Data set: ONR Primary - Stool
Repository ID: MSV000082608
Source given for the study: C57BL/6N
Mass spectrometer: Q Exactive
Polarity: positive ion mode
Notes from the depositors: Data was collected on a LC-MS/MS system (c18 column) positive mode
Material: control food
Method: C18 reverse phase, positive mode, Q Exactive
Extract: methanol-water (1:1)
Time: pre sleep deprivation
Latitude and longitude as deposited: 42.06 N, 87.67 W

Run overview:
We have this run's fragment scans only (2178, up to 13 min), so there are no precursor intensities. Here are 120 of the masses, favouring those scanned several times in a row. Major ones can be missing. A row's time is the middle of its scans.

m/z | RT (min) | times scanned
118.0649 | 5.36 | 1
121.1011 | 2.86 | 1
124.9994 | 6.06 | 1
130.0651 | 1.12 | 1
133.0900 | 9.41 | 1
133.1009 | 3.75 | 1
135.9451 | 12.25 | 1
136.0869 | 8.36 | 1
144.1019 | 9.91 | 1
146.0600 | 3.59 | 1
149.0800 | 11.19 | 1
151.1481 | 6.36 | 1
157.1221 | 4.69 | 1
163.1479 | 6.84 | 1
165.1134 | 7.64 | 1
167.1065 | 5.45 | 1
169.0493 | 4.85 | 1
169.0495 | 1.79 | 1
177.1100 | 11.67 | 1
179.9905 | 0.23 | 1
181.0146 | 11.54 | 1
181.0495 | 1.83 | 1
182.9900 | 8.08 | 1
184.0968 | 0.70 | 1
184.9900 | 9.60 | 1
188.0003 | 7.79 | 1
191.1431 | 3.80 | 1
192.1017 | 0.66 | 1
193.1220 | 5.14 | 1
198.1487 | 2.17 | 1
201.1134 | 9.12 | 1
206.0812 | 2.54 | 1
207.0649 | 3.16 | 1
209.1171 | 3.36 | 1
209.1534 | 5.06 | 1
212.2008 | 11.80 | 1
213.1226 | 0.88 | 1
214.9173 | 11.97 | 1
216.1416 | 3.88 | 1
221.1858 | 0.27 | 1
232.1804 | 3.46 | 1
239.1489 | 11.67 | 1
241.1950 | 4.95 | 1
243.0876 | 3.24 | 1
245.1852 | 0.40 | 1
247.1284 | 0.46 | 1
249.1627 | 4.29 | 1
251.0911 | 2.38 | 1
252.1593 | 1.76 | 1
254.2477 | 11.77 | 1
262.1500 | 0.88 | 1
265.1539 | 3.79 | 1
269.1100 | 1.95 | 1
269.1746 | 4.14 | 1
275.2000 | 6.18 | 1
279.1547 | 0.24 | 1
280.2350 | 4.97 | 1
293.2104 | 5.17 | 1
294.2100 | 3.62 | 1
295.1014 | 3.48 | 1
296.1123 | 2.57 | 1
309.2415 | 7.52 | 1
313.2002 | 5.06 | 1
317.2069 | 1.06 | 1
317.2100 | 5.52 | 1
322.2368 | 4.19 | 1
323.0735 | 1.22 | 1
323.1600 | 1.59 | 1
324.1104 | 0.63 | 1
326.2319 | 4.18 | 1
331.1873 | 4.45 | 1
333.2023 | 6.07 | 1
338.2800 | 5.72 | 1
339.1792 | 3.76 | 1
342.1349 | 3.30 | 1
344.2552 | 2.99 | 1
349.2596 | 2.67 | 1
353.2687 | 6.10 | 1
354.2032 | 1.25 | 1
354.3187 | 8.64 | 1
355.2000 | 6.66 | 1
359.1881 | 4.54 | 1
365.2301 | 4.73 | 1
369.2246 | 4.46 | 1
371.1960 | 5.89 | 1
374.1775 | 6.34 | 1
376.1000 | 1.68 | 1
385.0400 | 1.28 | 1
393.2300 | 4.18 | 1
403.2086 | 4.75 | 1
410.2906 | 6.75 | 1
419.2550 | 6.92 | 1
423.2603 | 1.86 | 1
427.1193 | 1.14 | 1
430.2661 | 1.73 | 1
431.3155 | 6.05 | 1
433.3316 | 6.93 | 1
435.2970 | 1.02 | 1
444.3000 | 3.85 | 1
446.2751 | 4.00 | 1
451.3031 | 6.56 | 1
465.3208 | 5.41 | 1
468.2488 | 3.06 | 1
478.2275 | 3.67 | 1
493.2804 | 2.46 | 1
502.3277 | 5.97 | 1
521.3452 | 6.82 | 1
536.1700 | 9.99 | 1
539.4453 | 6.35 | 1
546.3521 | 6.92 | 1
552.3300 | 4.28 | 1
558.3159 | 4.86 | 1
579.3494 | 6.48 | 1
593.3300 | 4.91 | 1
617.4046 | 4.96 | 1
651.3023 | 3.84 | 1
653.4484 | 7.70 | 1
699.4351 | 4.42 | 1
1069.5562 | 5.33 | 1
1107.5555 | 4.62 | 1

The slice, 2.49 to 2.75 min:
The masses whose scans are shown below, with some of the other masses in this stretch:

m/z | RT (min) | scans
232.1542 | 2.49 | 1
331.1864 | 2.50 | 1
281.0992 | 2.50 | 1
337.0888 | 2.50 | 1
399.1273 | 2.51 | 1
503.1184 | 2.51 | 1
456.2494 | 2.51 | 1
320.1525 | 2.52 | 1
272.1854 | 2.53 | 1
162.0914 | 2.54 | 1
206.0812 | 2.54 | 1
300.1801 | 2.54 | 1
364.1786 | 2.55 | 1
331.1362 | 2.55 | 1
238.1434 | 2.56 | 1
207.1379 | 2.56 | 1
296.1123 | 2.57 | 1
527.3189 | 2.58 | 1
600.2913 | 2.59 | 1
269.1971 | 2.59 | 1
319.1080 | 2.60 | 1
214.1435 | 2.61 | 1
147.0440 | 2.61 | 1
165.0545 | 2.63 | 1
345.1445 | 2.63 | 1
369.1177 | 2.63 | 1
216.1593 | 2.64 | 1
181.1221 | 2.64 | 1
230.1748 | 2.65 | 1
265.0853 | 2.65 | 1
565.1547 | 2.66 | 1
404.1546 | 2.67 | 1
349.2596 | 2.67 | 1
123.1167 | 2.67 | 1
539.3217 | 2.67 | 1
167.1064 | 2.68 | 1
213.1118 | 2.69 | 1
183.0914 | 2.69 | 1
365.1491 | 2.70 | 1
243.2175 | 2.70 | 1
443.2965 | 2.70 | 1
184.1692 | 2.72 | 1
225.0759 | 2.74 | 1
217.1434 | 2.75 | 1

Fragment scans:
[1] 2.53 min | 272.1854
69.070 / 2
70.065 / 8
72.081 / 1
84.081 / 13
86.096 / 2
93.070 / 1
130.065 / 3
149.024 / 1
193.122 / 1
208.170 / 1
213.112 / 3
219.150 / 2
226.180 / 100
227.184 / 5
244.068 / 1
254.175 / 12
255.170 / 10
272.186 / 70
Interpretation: C14H26NO4+; most likely C14H25NO4 as [M+H]+. No structure assigned. (p = 0.93).
Peak formulas, by exact mass:
- 70.065 = C4H8N+
- 84.081 = C5H10N+ (loss of C9H16O4)
- 226.180 = C13H24NO2+ (loss of CH2O2)
- 254.175 = C14H24NO3+ (loss of H2O)
- 272.186 = C14H26NO4+ precursor

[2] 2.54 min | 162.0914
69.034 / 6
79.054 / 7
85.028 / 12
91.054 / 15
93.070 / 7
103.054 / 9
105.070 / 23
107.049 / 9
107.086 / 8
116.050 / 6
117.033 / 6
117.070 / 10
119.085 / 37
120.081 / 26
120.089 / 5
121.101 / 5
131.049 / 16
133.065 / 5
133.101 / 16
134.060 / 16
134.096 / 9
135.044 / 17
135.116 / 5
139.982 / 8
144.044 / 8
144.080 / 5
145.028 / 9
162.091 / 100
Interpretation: Composition C10H12NO+; not identified further. (p = 0.92).
Peak formulas, by exact mass:
- 69.034 = C4H5O+ (loss of C6H7N)
- 79.054 = C6H7+ (loss of C4H5NO)
- 91.054 = C7H7+ (loss of C3H5NO)
- 93.070 = C7H9+ (loss of C3H3NO)
- 103.054 = C8H7+ (loss of C2H5NO)
- 105.070 = C8H9+ (loss of C2H3NO)
- 107.049 = C7H7O+ (loss of C3H5N)
- 107.086 = C8H11+ (loss of C2HNO)
- 116.050 = C8H6N+ (loss of C2H6O)
- 117.033 = C8H5O+ (loss of C2H7N)
- 117.070 = C9H9+ (loss of CH3NO)
- 119.085 = C9H11+ (loss of HNCO)
- 120.081 = C8H10N+ (loss of C2H2O)
- 131.049 = C9H7O+ (loss of CH5N)
- 133.065 = C9H9O+ (loss of CH3N)
- 134.060 = C8H8NO+ (loss of C2H4)
- 134.096 = C9H12N+ (loss of CO)
- 144.080 = C10H10N+ (loss of H2O)
- 162.091 = C10H12NO+ precursor

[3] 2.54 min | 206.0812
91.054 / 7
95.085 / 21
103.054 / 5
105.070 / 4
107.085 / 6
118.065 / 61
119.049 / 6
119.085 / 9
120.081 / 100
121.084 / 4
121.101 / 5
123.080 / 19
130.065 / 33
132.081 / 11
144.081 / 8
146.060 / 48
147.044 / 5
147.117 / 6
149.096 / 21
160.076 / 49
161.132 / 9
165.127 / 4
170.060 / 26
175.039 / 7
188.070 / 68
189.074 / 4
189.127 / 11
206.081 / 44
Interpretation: C11H12NO3+; most likely C11H11NO3 as [M+H]+. No structure assigned. (p = 0.76).
Peak formulas, by exact mass:
- 91.054 = C7H7+ (loss of C4H5NO3)
- 103.054 = C8H7+ (loss of C3H5NO3)
- 105.070 = C8H9+ (loss of C3H3NO3)
- 107.085 = C8H11+ (loss of C3HNO3)
- 118.065 = C8H8N+ (loss of C3H4O3)
- 119.049 = C8H7O+ (loss of C3H5NO2)
- 119.085 = C9H11+ (loss of C2HNO3)
- 120.081 = C8H10N+ (loss of C3H2O3)
- 123.080 = C8H11O+ (loss of C3HNO2)
- 130.065 = C9H8N+ (loss of C2H4O3)
- 132.081 = C9H10N+ (loss of C2H2O3)
- 144.081 = C10H10N+ (loss of CH2O3)
- 146.060 = C9H8NO+ (loss of C2H4O2)
- 147.044 = C9H7O2+ (loss of C2H5NO)
- 160.076 = C10H10NO+ (loss of CH2O2)
- 170.060 = C11H8NO+ (loss of 2 H2O)
- 175.039 = C10H7O3+ (loss of CH5N)
- 188.070 = C11H10NO2+ (loss of H2O)
- 206.081 = C11H12NO3+ precursor
Possible structures for C11H11NO3 [M+H]+ (probability):
- 0.19 Indolelactic acid, O=C(O)C(O)Cc1c[nH]c2ccccc12
- 0.03 2-(5-phenyl-4,5-dihydro-1,3-oxazol-2-yl)acetic acid, O=C(O)CC1=NCC(c2ccccc2)O1
- 0.78 something else

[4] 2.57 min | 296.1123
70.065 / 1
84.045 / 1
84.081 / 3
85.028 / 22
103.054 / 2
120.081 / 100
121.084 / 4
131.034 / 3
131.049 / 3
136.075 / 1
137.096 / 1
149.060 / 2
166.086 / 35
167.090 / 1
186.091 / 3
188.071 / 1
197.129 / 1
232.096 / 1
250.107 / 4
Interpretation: C14H18NO6+; most likely C14H17NO6 as [M+H]+. No structure assigned. (p = 0.99). Class: Carboxylic acids and derivatives.
Peak formulas, by exact mass:
- 85.028 = C4H5O2+
- 120.081 = C8H10N+ (loss of C6H8O6)
- 166.086 = C9H12NO2+ (loss of C5H6O4)
- 250.107 = C13H16NO4+ (loss of CH2O2)
Possible structures for C14H17NO6 [M+H]+ (probability):
- 0.20 O=C(CCC(O)C(=O)O)NC(Cc1ccccc1)C(=O)O (in silico)
- 0.03 2-[[(1R)-1-carboxy-2-phenylethyl]amino]pentanedioic acid, O=C(O)CCC(NC(Cc1ccccc1)C(=O)O)C(=O)O
- 0.77 something else

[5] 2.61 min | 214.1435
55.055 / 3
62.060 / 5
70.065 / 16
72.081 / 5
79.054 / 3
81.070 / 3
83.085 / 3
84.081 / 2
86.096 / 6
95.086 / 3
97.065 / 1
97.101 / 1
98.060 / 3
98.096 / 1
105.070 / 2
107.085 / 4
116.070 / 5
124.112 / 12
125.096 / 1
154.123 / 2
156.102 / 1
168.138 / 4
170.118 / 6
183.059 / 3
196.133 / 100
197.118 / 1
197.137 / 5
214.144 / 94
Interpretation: Composition C11H20NO3+; not identified further. (p = 0.99).
Peak formulas, by exact mass:
- 62.060 = C2H8NO+ (loss of C9H12O2)
- 70.065 = C4H8N+ (loss of C7H12O3)
- 72.081 = C4H10N+ (loss of C7H10O3)
- 86.096 = C5H12N+ (loss of C6H8O3)
- 116.070 = C5H10NO2+ (loss of C6H10O)
- 124.112 = C8H14N+ (loss of C3H6O3)
- 168.138 = C10H18NO+ (loss of CH2O2)
- 170.118 = C9H16NO2+ (loss of C2H4O)
- 196.133 = C11H18NO2+ (loss of H2O)
- 214.144 = C11H20NO3+ precursor

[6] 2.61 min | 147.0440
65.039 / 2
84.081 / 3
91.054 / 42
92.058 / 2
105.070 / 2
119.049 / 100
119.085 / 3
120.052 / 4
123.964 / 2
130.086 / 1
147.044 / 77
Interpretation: Composition C9H7O2+; not identified further. (p = 1.00).
Peak formulas, by exact mass:
- 91.054 = C7H7+ (loss of C2O2)
- 119.049 = C8H7O+ (loss of CO)
- 147.044 = C9H7O2+ precursor

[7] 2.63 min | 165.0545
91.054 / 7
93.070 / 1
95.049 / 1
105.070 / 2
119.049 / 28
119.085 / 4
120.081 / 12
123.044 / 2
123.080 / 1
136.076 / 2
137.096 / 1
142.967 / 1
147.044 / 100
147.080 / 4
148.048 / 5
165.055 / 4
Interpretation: Formula C9H8O3 ([M+H]+), rings plus double bonds: 6. No structure assigned.
Peak formulas, by exact mass:
- 91.054 = C7H7+ (loss of C2H2O3)
- 119.049 = C8H7O+ (loss of CH2O2)
- 147.044 = C9H7O2+ (loss of H2O)
- 165.055 = C9H9O3+ precursor

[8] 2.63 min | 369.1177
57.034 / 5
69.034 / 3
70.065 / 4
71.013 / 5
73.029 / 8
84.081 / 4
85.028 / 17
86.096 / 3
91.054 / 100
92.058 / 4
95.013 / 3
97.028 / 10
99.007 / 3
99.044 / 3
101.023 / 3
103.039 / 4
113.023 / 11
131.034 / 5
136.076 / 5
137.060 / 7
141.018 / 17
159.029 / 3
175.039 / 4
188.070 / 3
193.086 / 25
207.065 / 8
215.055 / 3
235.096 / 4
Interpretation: Composition C17H21O9+; not identified further. (p = 0.98).
Peak formulas, by exact mass:
- 57.034 = C3H5O+
- 71.013 = C3H3O2+
- 73.029 = C3H5O2+
- 85.028 = C4H5O2+
- 91.054 = C7H7+
- 97.028 = C5H5O2+
- 103.039 = C4H7O3+
- 113.023 = C5H5O3+
- 131.034 = C5H7O4+
- 137.060 = C8H9O2+
- 141.018 = C6H5O4+
- 175.039 = C10H7O3+ (loss of C7H14O6)
- 193.086 = C11H13O3+ (loss of C6H8O6)
- 207.065 = C11H11O4+ (loss of C6H10O5)

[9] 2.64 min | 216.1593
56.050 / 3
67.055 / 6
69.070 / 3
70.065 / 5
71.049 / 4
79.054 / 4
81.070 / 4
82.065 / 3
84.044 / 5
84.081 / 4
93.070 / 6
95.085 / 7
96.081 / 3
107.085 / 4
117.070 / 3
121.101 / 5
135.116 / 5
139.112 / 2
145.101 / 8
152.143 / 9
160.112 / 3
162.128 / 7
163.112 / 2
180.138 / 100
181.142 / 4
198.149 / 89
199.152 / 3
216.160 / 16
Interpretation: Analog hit: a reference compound | CC(O)CNCCCCCC(=O)O | [M+H]+ | delta +26.0157 | +C2H2. Formula C11H21NO3, [M+H]+. The link is tentative.
Peak formulas, by exact mass:
- 69.070 = C5H9+ (loss of C6H13NO3)
- 84.081 = C5H10N+ (loss of C6H12O3)
- 95.085 = C7H11+ (loss of C4H11NO3)
- 96.081 = C6H10N+ (loss of C5H12O3)
- 152.143 = C10H18N+ (loss of CH2O2 + H2O)
- 162.128 = C11H16N+ (loss of 3 H2O)
- 180.138 = C11H18NO+ (loss of 2 H2O)
- 198.149 = C11H20NO2+ (loss of H2O)
- 216.160 = C11H22NO3+ precursor

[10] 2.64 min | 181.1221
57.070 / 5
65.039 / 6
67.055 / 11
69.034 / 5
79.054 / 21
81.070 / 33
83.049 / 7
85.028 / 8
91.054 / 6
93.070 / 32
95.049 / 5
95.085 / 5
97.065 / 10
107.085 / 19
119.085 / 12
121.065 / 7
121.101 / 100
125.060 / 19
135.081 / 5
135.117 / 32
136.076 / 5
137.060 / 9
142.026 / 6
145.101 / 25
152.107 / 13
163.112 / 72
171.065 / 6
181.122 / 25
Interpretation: C11H17O2+; most likely C11H16O2 as [M+H]+. No structure assigned. (p = 0.81).
Peak formulas, by exact mass:
- 57.070 = C4H9+ (loss of C7H8O2)
- 65.039 = C5H5+ (loss of C6H12O2)
- 67.055 = C5H7+ (loss of C6H10O2)
- 69.034 = C4H5O+ (loss of C7H12O)
- 79.054 = C6H7+ (loss of C5H10O2)
- 81.070 = C6H9+ (loss of C5H8O2)
- 83.049 = C5H7O+ (loss of C6H10O)
- 85.028 = C4H5O2+ (loss of C7H12)
- 91.054 = C7H7+ (loss of C4H10O2)
- 93.070 = C7H9+ (loss of C4H8O2)
- 95.049 = C6H7O+ (loss of C5H10O)
- 95.085 = C7H11+ (loss of C4H6O2)
- 97.065 = C6H9O+ (loss of C5H8O)
- 107.085 = C8H11+ (loss of C3H6O2)
- 119.085 = C9H11+ (loss of C2H6O2)
- 121.065 = C8H9O+ (loss of C3H8O)
- 121.101 = C9H13+ (loss of C2H4O2)
- 125.060 = C7H9O2+ (loss of C4H8)
- 135.081 = C9H11O+ (loss of C2H6O)
- 135.117 = C10H15+ (loss of CH2O2)
- 137.060 = C8H9O2+ (loss of C3H8)
- 145.101 = C11H13+ (loss of 2 H2O)
- 163.112 = C11H15O+ (loss of H2O)
- 181.122 = C11H17O2+ precursor

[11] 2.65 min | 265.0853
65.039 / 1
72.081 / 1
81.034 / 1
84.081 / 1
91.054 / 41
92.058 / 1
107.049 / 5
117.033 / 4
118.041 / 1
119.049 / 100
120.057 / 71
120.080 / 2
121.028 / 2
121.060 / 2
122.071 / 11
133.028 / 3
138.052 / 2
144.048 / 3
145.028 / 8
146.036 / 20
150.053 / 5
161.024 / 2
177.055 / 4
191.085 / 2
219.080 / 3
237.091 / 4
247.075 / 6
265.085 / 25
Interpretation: Composition C17H13O3+; not identified further. (p = 0.98).
Peak formulas, by exact mass:
- 91.054 = C7H7+ (loss of C10H6O3)
- 107.049 = C7H7O+ (loss of C10H6O2)
- 117.033 = C8H5O+ (loss of C9H8O2)
- 119.049 = C8H7O+ (loss of C9H6O2)
- 120.057 = C8H8O+•
- 145.028 = C9H5O2+ (loss of C8H8O)
- 146.036 = C9H6O2+•
- 247.075 = C17H11O2+ (loss of H2O)
- 265.085 = C17H13O3+ precursor

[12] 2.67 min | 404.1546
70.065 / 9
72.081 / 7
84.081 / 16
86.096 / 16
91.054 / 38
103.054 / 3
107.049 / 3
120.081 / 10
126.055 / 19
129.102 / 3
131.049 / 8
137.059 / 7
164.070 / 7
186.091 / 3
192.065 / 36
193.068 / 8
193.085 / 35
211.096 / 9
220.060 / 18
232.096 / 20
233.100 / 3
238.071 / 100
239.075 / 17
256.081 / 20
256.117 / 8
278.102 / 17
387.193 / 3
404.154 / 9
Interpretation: Ion formula probably C17H26NO10+. (p = 0.70).
Peak formulas, by exact mass:
- 70.065 = C4H8N+
- 72.081 = C4H10N+
- 84.081 = C5H10N+
- 86.096 = C5H12N+
- 91.054 = C7H7+
- 120.081 = C8H10N+
- 126.055 = C6H8NO2+
- 131.049 = C9H7O+
- 137.059 = C8H9O2+
- 164.070 = C9H10NO2+
- 192.065 = C10H10NO3+
- 193.085 = C11H13O3+
- 211.096 = C11H15O4+ (loss of C6H11NO6)
- 220.060 = C11H10NO4+
- 238.071 = C11H12NO5+ (loss of C6H14O5)
- 256.081 = C11H14NO6+ (loss of C6H12O4)
- 256.117 = C12H18NO5+ (loss of C5H8O5)
- 278.102 = C14H16NO5+
- 404.154 = C17H26NO10+ precursor

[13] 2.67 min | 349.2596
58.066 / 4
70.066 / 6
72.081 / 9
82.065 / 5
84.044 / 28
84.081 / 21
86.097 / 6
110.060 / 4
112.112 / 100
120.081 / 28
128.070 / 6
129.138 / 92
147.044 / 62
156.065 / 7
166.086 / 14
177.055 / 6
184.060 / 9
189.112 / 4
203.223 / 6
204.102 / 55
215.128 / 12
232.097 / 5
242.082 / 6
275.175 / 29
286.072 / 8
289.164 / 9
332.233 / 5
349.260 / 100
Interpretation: C19H33N4O2+; most likely C19H32N4O2 as [M+H]+. No structure assigned. (p = 0.96).
Peak formulas, by exact mass:
- 58.066 = C3H8N+
- 70.066 = C4H8N+
- 72.081 = C4H10N+
- 82.065 = C5H8N+
- 84.044 = C4H6NO+
- 84.081 = C5H10N+
- 86.097 = C5H12N+
- 110.060 = C6H8NO+
- 112.112 = C7H14N+
- 120.081 = C8H10N+
- 128.070 = C6H10NO2+
- 129.138 = C7H17N2+
- 147.044 = C9H7O2+
- 166.086 = C9H12NO2+ (loss of C10H21N3)
- 203.223 = C10H27N4+ (loss of C9H6O2)
- 204.102 = C12H14NO2+ (loss of C7H19N3)
- 275.175 = C16H23N2O2+ (loss of C3H10N2)
- 332.233 = C19H30N3O2+ (loss of NH3)
- 349.260 = C19H33N4O2+ precursor
Possible structures for C19H32N4O2 [M+H]+ (probability):
- 0.19 NCCCNCCCCNCCCNC(=O)C=Cc1ccc(O)cc1 (in silico)
- 0.13 NCCCNCCCCNCCCNC(=O)C=Cc1cccc(O)c1
- 0.68 something else

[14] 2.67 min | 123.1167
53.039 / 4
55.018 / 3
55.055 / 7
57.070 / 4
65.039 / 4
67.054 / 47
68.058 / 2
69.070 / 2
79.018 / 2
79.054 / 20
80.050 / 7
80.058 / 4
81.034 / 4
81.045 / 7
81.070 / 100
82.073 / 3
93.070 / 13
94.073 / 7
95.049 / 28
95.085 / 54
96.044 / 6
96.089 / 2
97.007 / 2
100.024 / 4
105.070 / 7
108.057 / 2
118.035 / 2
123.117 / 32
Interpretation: Composition C9H15+; not identified further. (p = 1.00).
Peak formulas, by exact mass:
- 53.039 = C4H5+ (loss of C5H10)
- 55.055 = C4H7+ (loss of C5H8)
- 65.039 = C5H5+ (loss of C4H10)
- 67.054 = C5H7+ (loss of C4H8)
- 79.054 = C6H7+ (loss of C3H8)
- 81.070 = C6H9+ (loss of C3H6)
- 93.070 = C7H9+ (loss of C2H6)
- 95.085 = C7H11+ (loss of C2H4)
- 123.117 = C9H15+ precursor

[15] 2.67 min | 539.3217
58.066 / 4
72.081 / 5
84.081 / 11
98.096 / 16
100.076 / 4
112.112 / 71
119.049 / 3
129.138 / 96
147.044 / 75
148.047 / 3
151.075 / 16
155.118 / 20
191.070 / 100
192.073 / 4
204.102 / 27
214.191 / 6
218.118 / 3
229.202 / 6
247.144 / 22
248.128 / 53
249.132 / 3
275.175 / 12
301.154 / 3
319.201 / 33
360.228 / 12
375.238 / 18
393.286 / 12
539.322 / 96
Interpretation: C30H43N4O5+; most likely C30H42N4O5 as [M+H]+. No structure assigned. (p = 0.98).
Peak formulas, by exact mass:
- 72.081 = C4H10N+
- 84.081 = C5H10N+
- 98.096 = C6H12N+
- 100.076 = C5H10NO+
- 112.112 = C7H14N+
- 129.138 = C7H17N2+
- 147.044 = C9H7O2+
- 151.075 = C9H11O2+
- 155.118 = C8H15N2O+
- 191.070 = C11H11O3+
- 204.102 = C12H14NO2+
- 214.191 = C11H24N3O+
- 229.202 = C11H25N4O+
- 247.144 = C14H19N2O2+
- 248.128 = C14H18NO3+
- 275.175 = C16H23N2O2+
- 319.201 = C18H27N2O3+
- 360.228 = C20H30N3O3+ (loss of C10H13NO2)
- 375.238 = C20H31N4O3+ (loss of C10H12O2)
- 393.286 = C21H37N4O3+ (loss of C9H6O2)
- 539.322 = C30H43N4O5+ precursor
Possible structures for C30H42N4O5 [M+H]+ (probability):
- 0.13 COc1ccc(C=CC(=O)N2CCCCNCCCNC(c3ccc(O)cc3)CC(=O)NCCC2)cc1OC (in silico)
- 0.87 something else

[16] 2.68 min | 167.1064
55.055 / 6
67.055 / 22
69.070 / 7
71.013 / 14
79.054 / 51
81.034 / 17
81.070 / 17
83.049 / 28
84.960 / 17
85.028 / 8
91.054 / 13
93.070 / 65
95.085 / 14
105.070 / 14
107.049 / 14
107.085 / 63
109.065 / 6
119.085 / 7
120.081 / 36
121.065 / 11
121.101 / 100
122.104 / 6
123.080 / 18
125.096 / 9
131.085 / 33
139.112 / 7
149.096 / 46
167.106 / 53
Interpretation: Formula only (level 4): ion C10H15O2+; adduct uncertain.
Peak formulas, by exact mass:
- 55.055 = C4H7+ (loss of C6H8O2)
- 67.055 = C5H7+ (loss of C5H8O2)
- 69.070 = C5H9+ (loss of C5H6O2)
- 71.013 = C3H3O2+ (loss of C7H12)
- 79.054 = C6H7+ (loss of C4H8O2)
- 81.034 = C5H5O+ (loss of C5H10O)
- 81.070 = C6H9+ (loss of C4H6O2)
- 83.049 = C5H7O+ (loss of C5H8O)
- 85.028 = C4H5O2+ (loss of C6H10)
- 91.054 = C7H7+ (loss of C3H8O2)
- 93.070 = C7H9+ (loss of C3H6O2)
- 95.085 = C7H11+ (loss of C3H4O2)
- 105.070 = C8H9+ (loss of C2H6O2)
- 107.049 = C7H7O+ (loss of C3H8O)
- 107.085 = C8H11+ (loss of C2H4O2)
- 109.065 = C7H9O+ (loss of C3H6O)
- 119.085 = C9H11+ (loss of CH4O2)
- 121.065 = C8H9O+ (loss of C2H6O)
- 121.101 = C9H13+ (loss of CH2O2)
- 123.080 = C8H11O+ (loss of C2H4O)
- 125.096 = C8H13O+ (loss of C2H2O)
- 131.085 = C10H11+ (loss of 2 H2O)
- 139.112 = C9H15O+ (loss of CO)
- 149.096 = C10H13O+ (loss of H2O)
- 167.106 = C10H15O2+ precursor

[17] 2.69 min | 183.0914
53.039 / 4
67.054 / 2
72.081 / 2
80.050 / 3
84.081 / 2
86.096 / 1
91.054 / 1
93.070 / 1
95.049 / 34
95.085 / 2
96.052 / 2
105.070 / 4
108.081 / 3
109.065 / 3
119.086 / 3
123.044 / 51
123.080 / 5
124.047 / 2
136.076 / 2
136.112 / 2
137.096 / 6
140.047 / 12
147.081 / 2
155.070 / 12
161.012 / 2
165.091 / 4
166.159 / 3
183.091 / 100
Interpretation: Ion formula probably C12H11N2+. This spectrum alone may not be enough to confirm it. Much of the strong signal is not assigned to this ion.

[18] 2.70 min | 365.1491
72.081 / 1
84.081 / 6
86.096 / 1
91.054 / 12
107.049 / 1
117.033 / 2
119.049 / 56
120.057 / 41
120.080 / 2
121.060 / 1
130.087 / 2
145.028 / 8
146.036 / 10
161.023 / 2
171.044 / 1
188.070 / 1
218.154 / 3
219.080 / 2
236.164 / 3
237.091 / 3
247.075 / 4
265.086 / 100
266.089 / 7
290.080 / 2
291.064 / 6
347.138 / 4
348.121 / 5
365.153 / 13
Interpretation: Level 4: C21H20N2O4 | [M+H]+.
Peak formulas, by exact mass:
- 84.081 = C5H10N+
- 91.054 = C7H7+
- 119.049 = C8H7O+
- 120.057 = C8H8O+•
- 145.028 = C9H5O2+
- 247.075 = C17H11O2+ (loss of C4H10N2O2)
- 265.086 = C17H13O3+ (loss of C4H8N2O)
- 291.064 = C18H11O4+ (loss of C3H10N2)
- 347.138 = C21H19N2O3+ (loss of H2O)
- 365.153 = C21H21N2O4+ precursor

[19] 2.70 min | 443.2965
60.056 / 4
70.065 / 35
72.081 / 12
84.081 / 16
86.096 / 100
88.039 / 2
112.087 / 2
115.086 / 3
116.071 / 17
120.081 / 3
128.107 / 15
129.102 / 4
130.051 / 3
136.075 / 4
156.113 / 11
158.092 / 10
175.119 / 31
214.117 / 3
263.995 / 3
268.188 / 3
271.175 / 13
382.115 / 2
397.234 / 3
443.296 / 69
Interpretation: C20H39N6O5+; most likely C20H38N6O5 as [M+H]+. No structure assigned. (p = 0.97).
Peak formulas, by exact mass:
- 70.065 = C4H8N+
- 72.081 = C4H10N+
- 84.081 = C5H10N+
- 86.096 = C5H12N+
- 116.071 = C5H10NO2+
- 128.107 = C7H14NO+
- 129.102 = C6H13N2O+
- 156.113 = C7H14N3O+
- 158.092 = C6H12N3O2+
- 175.119 = C6H15N4O2+
- 443.296 = C20H39N6O5+ precursor

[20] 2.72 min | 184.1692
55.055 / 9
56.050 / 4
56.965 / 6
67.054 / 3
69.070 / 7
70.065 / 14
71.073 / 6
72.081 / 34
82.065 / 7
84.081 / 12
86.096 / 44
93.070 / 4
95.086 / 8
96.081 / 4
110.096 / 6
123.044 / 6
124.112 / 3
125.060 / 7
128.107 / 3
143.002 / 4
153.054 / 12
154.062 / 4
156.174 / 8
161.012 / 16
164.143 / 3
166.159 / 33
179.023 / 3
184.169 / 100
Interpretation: Composition C11H22NO+; not identified further. (p = 0.98).
Peak formulas, by exact mass:
- 55.055 = C4H7+ (loss of C7H15NO)
- 56.050 = C3H6N+ (loss of C8H16O)
- 67.054 = C5H7+ (loss of C6H15NO)
- 69.070 = C5H9+ (loss of C6H13NO)
- 70.065 = C4H8N+ (loss of C7H14O)
- 72.081 = C4H10N+ (loss of C7H12O)
- 82.065 = C5H8N+ (loss of C6H14O)
- 84.081 = C5H10N+ (loss of C6H12O)
- 86.096 = C5H12N+ (loss of C6H10O)
- 93.070 = C7H9+
- 95.086 = C7H11+ (loss of C4H11NO)
- 96.081 = C6H10N+ (loss of C5H12O)
- 110.096 = C7H12N+ (loss of C4H10O)
- 124.112 = C8H14N+ (loss of C3H8O)
- 128.107 = C7H14NO+ (loss of C4H8)
- 156.174 = C10H22N+ (loss of CO)
- 166.159 = C11H20N+ (loss of H2O)
- 184.169 = C11H22NO+ precursor

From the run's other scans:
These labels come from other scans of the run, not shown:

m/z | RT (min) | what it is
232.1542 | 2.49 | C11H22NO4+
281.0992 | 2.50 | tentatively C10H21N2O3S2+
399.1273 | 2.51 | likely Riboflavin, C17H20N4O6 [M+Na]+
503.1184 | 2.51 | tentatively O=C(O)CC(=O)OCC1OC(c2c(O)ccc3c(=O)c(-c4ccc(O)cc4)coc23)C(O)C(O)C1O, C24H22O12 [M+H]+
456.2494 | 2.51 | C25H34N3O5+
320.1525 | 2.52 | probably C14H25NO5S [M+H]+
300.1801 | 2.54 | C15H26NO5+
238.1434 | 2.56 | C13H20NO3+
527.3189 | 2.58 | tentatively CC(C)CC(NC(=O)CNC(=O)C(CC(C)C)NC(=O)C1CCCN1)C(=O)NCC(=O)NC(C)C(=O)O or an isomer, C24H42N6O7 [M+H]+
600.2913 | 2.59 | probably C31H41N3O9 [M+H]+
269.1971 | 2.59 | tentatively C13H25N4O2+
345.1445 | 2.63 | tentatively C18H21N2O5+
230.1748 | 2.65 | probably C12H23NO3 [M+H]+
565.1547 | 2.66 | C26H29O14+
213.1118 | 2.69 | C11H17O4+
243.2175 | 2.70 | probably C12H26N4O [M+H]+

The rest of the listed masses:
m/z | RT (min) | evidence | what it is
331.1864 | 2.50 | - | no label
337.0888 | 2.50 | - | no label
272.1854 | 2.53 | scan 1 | probably C14H25NO4 [M+H]+
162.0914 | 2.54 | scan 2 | C10H12NO+
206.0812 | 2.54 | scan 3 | probably C11H11NO3 [M+H]+
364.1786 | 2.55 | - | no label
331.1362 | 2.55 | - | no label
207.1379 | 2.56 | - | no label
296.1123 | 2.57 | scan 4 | probably C14H17NO6 [M+H]+
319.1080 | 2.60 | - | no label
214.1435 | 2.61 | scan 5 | C11H20NO3+
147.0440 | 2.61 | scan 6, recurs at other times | C9H7O2+ (perhaps background, or a peak's tail)
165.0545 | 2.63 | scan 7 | probably C9H8O3 [M+H]+
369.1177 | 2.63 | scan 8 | C17H21O9+
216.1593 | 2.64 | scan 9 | probably C11H21NO3 [M+H]+
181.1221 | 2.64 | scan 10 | probably C11H16O2 [M+H]+
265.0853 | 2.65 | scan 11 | C17H13O3+
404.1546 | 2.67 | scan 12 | tentatively C17H26NO10+
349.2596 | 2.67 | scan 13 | probably C19H32N4O2 [M+H]+
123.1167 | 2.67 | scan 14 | C9H15+
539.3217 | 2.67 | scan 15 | probably C30H42N4O5 [M+H]+
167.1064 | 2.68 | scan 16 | C10H15O2+
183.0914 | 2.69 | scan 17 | tentatively C12H11N2+ (the spectrum may be mixed)
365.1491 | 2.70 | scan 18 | probably C21H20N2O4 [M+H]+
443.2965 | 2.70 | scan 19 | probably C20H38N6O5 [M+H]+
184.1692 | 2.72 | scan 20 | C11H22NO+
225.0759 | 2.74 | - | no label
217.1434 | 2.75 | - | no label